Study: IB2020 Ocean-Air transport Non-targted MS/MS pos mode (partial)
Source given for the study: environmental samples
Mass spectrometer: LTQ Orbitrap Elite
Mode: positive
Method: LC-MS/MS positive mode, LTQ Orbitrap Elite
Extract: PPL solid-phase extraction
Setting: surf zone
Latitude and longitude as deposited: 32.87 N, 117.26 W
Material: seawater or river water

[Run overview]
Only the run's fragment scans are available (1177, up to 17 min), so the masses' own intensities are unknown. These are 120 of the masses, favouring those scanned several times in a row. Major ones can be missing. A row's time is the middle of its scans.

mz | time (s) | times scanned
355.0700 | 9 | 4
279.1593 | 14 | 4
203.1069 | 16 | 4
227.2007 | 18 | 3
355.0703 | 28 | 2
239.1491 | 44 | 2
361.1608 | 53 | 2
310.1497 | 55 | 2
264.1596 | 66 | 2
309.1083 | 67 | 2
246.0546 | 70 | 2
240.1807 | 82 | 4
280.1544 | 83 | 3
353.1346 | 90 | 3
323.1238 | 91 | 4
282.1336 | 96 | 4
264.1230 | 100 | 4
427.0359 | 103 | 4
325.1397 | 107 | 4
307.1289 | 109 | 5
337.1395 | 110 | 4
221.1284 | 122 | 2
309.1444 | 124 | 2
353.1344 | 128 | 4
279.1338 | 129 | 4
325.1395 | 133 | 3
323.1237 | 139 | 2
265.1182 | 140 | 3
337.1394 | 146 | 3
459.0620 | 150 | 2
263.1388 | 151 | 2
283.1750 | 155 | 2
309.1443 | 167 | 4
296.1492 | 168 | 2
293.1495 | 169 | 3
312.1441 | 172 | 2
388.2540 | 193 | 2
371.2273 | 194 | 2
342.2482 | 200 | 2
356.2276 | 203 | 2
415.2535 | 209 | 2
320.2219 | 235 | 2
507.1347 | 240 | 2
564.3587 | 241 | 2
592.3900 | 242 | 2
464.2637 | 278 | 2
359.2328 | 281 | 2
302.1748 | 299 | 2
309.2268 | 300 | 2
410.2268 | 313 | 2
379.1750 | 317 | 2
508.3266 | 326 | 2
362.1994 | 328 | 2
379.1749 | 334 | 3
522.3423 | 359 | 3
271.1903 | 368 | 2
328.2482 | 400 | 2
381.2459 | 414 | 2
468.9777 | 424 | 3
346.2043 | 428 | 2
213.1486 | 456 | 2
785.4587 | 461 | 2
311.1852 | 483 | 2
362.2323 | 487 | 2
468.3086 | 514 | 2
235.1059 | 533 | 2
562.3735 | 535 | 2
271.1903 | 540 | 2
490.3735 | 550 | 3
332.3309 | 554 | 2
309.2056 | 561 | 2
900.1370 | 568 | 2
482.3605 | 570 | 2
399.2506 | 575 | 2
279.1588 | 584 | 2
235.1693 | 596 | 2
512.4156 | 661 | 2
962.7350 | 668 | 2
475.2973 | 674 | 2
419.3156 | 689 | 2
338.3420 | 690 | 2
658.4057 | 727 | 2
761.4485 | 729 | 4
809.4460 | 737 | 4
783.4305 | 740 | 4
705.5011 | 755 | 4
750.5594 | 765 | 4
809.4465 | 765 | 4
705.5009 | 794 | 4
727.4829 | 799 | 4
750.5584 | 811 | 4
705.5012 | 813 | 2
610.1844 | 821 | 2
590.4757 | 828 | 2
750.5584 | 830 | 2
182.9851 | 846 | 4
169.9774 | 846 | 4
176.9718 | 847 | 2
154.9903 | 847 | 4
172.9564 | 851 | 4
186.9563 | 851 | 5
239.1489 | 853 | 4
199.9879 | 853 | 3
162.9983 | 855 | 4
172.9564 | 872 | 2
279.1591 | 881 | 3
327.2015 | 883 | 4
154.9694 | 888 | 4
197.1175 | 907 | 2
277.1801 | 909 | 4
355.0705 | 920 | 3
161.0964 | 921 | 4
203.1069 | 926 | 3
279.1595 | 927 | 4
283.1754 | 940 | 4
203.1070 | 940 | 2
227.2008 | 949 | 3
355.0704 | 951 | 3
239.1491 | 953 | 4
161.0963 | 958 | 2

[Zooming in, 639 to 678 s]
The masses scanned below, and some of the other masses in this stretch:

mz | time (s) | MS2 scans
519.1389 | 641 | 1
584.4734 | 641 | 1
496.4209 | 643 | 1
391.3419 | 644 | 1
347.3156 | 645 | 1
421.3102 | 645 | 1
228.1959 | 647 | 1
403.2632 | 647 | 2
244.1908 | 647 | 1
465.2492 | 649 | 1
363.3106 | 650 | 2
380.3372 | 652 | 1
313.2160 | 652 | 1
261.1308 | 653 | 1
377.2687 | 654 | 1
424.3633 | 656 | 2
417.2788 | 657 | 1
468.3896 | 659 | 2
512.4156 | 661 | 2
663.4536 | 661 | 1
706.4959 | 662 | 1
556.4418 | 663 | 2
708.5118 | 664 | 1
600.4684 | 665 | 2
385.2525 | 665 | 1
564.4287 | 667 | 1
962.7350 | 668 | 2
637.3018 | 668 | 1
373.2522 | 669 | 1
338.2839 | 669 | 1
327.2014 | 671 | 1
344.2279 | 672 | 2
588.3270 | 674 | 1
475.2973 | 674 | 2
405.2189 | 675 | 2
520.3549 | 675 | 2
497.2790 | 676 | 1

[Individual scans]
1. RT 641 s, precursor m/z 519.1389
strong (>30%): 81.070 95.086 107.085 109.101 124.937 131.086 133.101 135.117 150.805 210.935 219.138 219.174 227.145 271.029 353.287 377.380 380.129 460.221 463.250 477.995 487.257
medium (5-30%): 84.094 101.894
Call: Likely siloxane background ion. This scan alone may not settle the call.

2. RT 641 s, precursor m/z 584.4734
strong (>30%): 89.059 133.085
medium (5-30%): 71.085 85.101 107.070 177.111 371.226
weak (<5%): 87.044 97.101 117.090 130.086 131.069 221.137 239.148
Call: Tentatively CCCCCCCCCCCCCCOCCOCCOCCOCCOCCOCCOCCOCCO or a related isomer (C30H62O9, [M+NH4]+). Class: Organooxygen compounds.
Peak formulas, by exact mass: 71.085 = C5H11+; 85.101 = C6H13+; 87.044 = C4H7O2+; 89.059 = C4H9O2+; 107.070 = C4H11O3+; 133.085 = C6H13O3+; 177.111 = C8H17O4+; 371.226 = C16H35O9+

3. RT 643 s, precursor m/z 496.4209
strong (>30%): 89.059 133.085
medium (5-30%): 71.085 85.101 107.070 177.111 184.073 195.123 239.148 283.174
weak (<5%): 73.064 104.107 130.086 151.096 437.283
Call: Likely formula C26H54O7 ([M+NH4]+, ion C26H58NO7+).
Peak formulas, by exact mass: 71.085 = C5H11+; 73.064 = C4H9O+; 85.101 = C6H13+; 107.070 = C4H11O3+; 151.096 = C6H15O4+; 195.123 = C8H19O5+; 239.148 = C10H23O6+; 283.174 = C12H27O7+

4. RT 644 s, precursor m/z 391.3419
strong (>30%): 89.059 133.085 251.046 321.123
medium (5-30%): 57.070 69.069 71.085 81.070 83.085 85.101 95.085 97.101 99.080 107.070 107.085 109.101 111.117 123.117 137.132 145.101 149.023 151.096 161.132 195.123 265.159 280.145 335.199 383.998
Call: Likely formula C22H46O5 ([M+H]+, ion C22H47O5+).
Chance of each structure for C22H46O5 [M+H]+: 2-[2-[2-(2-tetradecoxyethoxy)ethoxy]ethoxy]ethanol, CCCCCCCCCCCCCCOCCOCCOCCOCCO, p=0.44; something else, p=0.56
Peak formulas, by exact mass: 57.070 = C4H9+; 69.069 = C5H9+; 71.085 = C5H11+; 81.070 = C6H9+; 83.085 = C6H11+; 85.101 = C6H13+; 95.085 = C7H11+; 97.101 = C7H13+; 99.080 = C6H11O+; 107.070 = C4H11O3+; 107.085 = C8H11+; 109.101 = C8H13+; 111.117 = C8H15+; 123.117 = C9H15+; 137.132 = C10H17+; 145.101 = C11H13+; 151.096 = C6H15O4+; 161.132 = C12H17+; 195.123 = C8H19O5+

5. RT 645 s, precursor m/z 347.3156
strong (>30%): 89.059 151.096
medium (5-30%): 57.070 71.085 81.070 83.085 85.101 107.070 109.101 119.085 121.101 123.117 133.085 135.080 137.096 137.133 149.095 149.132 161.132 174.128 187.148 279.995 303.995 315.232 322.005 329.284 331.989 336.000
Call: Tentatively 2-[2-(2-tetradecoxyethoxy)ethoxy]ethanol, CCCCCCCCCCCCCCOCCOCCOCCO or a related isomer (C20H42O4, [M+H]+).
Peak formulas, by exact mass: 57.070 = C4H9+; 71.085 = C5H11+; 81.070 = C6H9+; 83.085 = C6H11+; 85.101 = C6H13+; 107.070 = C4H11O3+; 109.101 = C8H13+; 119.085 = C9H11+; 121.101 = C9H13+; 123.117 = C9H15+; 137.096 = C9H13O+; 137.133 = C10H17+; 149.132 = C11H17+; 151.096 = C6H15O4+; 161.132 = C12H17+

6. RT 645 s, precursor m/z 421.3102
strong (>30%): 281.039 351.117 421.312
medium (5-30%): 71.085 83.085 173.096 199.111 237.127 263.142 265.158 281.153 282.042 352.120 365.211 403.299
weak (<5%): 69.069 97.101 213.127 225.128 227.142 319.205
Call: The ion is C29H41O2+. This scan alone may not settle the call. Much of the strong signal is not assigned to this ion.

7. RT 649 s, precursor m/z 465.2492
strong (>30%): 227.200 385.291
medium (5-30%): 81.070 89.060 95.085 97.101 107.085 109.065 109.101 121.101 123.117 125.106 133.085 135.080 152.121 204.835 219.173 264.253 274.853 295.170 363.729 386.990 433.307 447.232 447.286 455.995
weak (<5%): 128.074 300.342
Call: Best ion formula, uncertain: C20H42NaO8S+.
Peak formulas, by exact mass: 81.070 = C6H9+; 89.060 = C4H9O2+; 95.085 = C7H11+; 97.101 = C7H13+; 107.085 = C8H11+; 109.065 = C7H9O+; 109.101 = C8H13+; 121.101 = C9H13+; 123.117 = C9H15+; 133.085 = C6H13O3+; 135.080 = C9H11O+; 219.173 = C15H23O+; 227.200 = C14H27O2+; 385.291 = C20H42NaO5+

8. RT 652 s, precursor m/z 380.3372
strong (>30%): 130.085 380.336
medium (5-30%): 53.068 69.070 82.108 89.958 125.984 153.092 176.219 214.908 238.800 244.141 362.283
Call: The ion is C20H46NO5+. This scan alone may not settle the call.

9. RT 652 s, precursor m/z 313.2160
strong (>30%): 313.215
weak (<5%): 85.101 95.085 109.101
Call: Likely formula C21H28O2 ([M+H]+, ion C21H29O2+).
Peak formulas, by exact mass: 85.101 = C6H13+; 95.085 = C7H11+; 109.101 = C8H13+; 313.215 = C21H29O2+ precursor

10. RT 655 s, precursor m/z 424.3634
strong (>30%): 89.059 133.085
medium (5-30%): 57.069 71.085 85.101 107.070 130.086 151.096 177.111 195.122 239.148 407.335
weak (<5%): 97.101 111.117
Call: Likely Laureth-5, CCCCCCCCCCCCOCCOCCOCCOCCOCCO or a close isomer (C22H46O6, [M+NH4]+). Class: Organooxygen compounds.
Peak formulas, by exact mass: 57.069 = C4H9+; 71.085 = C5H11+; 85.101 = C6H13+; 107.070 = C4H11O3+; 151.096 = C6H15O4+; 195.122 = C8H19O5+; 239.148 = C10H23O6+; 407.335 = C22H47O6+

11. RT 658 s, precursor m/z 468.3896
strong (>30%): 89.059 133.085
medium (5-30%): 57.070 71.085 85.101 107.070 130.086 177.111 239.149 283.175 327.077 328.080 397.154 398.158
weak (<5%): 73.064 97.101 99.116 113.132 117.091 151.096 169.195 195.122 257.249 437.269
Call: Tentatively Hexaethylene glycol monododecyl ether, CCCCCCCCCCCCOCCOCCOCCOCCOCCOCCO or a related isomer (C24H50O7, [M+NH4]+). Class: Organooxygen compounds.
Peak formulas, by exact mass: 57.070 = C4H9+; 71.085 = C5H11+; 73.064 = C4H9O+; 85.101 = C6H13+; 97.101 = C7H13+; 107.070 = C4H11O3+; 117.091 = C6H13O2+; 151.096 = C6H15O4+; 195.122 = C8H19O5+; 239.149 = C10H23O6+; 283.175 = C12H27O7+

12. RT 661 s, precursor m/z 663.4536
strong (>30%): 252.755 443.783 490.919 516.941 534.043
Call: The ion is C42H64O4P+. This scan alone may not settle the call.

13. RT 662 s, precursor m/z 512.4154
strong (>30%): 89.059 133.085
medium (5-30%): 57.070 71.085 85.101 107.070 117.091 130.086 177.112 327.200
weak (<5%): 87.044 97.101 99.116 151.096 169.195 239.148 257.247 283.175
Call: Tentatively Dodecylheptaglycol, CCCCCCCCCCCCOCCOCCOCCOCCOCCOCCOCCO or a related isomer (C26H54O8, [M+NH4]+). Class: Organooxygen compounds.
Peak formulas, by exact mass: 57.070 = C4H9+; 71.085 = C5H11+; 85.101 = C6H13+; 87.044 = C4H7O2+; 89.059 = C4H9O2+; 107.070 = C4H11O3+; 117.091 = C6H13O2+; 133.085 = C6H13O3+; 177.112 = C8H17O4+; 257.247 = C16H33O2+; 283.175 = C12H27O7+; 327.200 = C14H31O8+

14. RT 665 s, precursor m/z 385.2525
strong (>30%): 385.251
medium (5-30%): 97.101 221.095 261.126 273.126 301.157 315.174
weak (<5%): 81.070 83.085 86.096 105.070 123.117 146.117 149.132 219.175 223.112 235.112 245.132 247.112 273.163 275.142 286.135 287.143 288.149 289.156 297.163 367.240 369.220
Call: Precursor loses H2O to 367.240. Small ions: 149.132 C11H17+, 146.117 C7H16NO2+, 123.117 C9H15+, 105.070 C8H9+, 97.101 C7H13+, 86.096 C5H12N+, 83.085 C6H11+, 81.070 C6H9+. Often a marker: 86.096 (leucine or isoleucine immonium); isomers are possible. Tentative formulas, best first: C20H37N2O3S+, score 0.08. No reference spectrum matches.

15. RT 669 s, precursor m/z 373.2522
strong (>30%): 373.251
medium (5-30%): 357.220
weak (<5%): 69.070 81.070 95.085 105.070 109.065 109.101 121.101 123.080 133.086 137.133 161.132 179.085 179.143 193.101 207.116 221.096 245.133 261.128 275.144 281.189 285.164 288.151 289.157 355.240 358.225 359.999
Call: The ion is C27H33O+. This scan alone may not settle the call.
Peak formulas, by exact mass: 69.070 = C5H9+; 81.070 = C6H9+; 95.085 = C7H11+; 105.070 = C8H9+; 109.065 = C7H9O+; 109.101 = C8H13+; 121.101 = C9H13+; 123.080 = C8H11O+; 137.133 = C10H17+; 161.132 = C12H17+; 179.085 = C14H11+; 179.143 = C12H19O+; 193.101 = C15H13+; 207.116 = C16H15+; 221.096 = C16H13O+; 281.189 = C20H25O+; 285.164 = C22H21+; 289.157 = C21H21O+; 355.240 = C27H31+; 357.220 = C26H29O+; 373.251 = C27H33O+ precursor

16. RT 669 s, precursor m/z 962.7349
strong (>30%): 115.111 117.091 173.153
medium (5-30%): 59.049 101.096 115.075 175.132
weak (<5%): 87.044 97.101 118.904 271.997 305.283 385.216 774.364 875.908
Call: Best ion formula, uncertain: C49H104NO16+.
Chance of each structure for C49H100O16 [M+NH4]+: CCCCOCC(C)OCC(C)OCC(C)OCC(C)OCC(C)OCC(C)OCC(C)OCC(C)OCC(C)OCC(C)OCC(C)OCC(C)OCC(C)OCC(C)OCC(C)O (in silico), p=0.13; something else, p=0.87
Peak formulas, by exact mass: 59.049 = C3H7O+; 87.044 = C4H7O2+; 101.096 = C6H13O+; 115.075 = C6H11O2+; 115.111 = C7H15O+; 117.091 = C6H13O2+; 173.153 = C10H21O2+; 175.132 = C9H19O3+

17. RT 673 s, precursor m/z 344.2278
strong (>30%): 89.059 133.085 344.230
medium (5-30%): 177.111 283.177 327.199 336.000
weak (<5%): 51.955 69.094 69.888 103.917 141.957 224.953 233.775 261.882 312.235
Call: Precursor loses NH3 to 327.199. Small ions: 133.085 C6H13O3+, 89.059 C4H9O2+. Often a marker: 133.085 (polyethylene glycol unit), 89.059 (polyethylene glycol unit); isomers are possible. Formula: undetermined. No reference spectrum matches.

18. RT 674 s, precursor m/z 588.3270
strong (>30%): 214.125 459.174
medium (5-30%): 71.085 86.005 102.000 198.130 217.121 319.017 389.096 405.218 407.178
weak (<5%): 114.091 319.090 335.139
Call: Best ion formula, uncertain: C31H46N3O8+. This scan alone may not settle the call. Much of the strong signal is not assigned to this ion.

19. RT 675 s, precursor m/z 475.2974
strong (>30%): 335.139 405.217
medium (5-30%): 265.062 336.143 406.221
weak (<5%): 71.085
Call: Best ion formula, uncertain: C28H44O4P+. Class: Organic phosphoric acids and derivatives.
Peak formulas, by exact mass: 71.085 = C5H11+; 265.062 = C13H14O4P+; 335.139 = C18H24O4P+; 405.217 = C23H34O4P+

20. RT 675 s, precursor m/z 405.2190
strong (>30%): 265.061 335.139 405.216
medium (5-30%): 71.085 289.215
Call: Likely formula C23H33O4P ([M+H]+, ion C23H34O4P+). Class: Organic phosphoric acids and derivatives.
Chance of each structure for C23H33O4P [M+H]+: CCC(C)(C)c1ccc(OP(=O)(OC)Oc2ccc(C(C)(C)CC)cc2)cc1 (in silico), p=0.17; something else, p=0.83
Peak formulas, by exact mass: 71.085 = C5H11+; 265.061 = C13H14O4P+; 335.139 = C18H24O4P+; 405.216 = C23H34O4P+ precursor

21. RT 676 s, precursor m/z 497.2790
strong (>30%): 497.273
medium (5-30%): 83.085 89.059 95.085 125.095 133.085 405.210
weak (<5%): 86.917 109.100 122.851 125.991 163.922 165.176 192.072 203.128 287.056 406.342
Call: Small ions: 133.085 C6H13O3+, 95.085 C7H11+, 89.059 C4H9O2+. Often a marker: 133.085 (polyethylene glycol unit), 89.059 (polyethylene glycol unit); isomers are possible. Formula: undetermined. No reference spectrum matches.

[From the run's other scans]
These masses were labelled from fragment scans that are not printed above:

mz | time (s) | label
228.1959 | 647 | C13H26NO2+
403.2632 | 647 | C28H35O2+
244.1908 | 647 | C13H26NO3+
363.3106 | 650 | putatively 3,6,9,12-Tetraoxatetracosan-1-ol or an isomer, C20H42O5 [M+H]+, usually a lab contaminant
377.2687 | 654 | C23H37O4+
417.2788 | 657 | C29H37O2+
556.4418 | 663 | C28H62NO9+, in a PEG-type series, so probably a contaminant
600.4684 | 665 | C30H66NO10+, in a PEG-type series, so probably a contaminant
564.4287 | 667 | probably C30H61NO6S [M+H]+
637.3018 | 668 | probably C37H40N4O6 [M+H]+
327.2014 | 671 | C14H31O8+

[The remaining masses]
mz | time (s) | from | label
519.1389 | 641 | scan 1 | probably a siloxane background ion
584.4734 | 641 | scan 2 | tentatively CCCCCCCCCCCCCCOCCOCCOCCOCCOCCOCCOCCOCCO or an isomer, C30H62O9 [M+NH4]+, usually a lab contaminant
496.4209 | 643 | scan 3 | probably C26H54O7 [M+NH4]+
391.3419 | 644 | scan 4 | probably C22H46O5 [M+H]+
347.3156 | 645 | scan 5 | tentatively 2-[2-(2-tetradecoxyethoxy)ethoxy]ethanol or an isomer, C20H42O4 [M+H]+, usually a lab contaminant
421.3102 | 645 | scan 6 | probably C29H41O2+ (the spectrum may be mixed)
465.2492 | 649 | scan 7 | tentatively C20H42NaO8S+
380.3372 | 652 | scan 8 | probably C20H46NO5+, in a PEG-type series, so probably a contaminant
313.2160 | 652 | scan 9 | probably C21H28O2 [M+H]+
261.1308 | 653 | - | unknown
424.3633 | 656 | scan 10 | likely Laureth-5 or an isomer, C22H46O6 [M+NH4]+, usually a lab contaminant
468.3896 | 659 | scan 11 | tentatively Hexaethylene glycol monododecyl ether or an isomer, C24H50O7 [M+NH4]+, usually a lab contaminant
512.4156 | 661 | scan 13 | tentatively Dodecylheptaglycol or an isomer, C26H54O8 [M+NH4]+, usually a lab contaminant
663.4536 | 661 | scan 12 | probably C42H64O4P+
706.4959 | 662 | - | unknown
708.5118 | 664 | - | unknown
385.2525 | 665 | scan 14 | unknown
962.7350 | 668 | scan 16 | tentatively C49H104NO16+
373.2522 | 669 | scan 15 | probably C27H33O+
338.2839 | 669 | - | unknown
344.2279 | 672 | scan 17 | unknown
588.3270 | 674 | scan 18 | tentatively C31H46N3O8+ (the spectrum may be mixed)
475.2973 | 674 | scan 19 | tentatively C28H44O4P+
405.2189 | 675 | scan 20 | probably C23H33O4P [M+H]+
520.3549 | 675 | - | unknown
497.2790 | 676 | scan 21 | unknown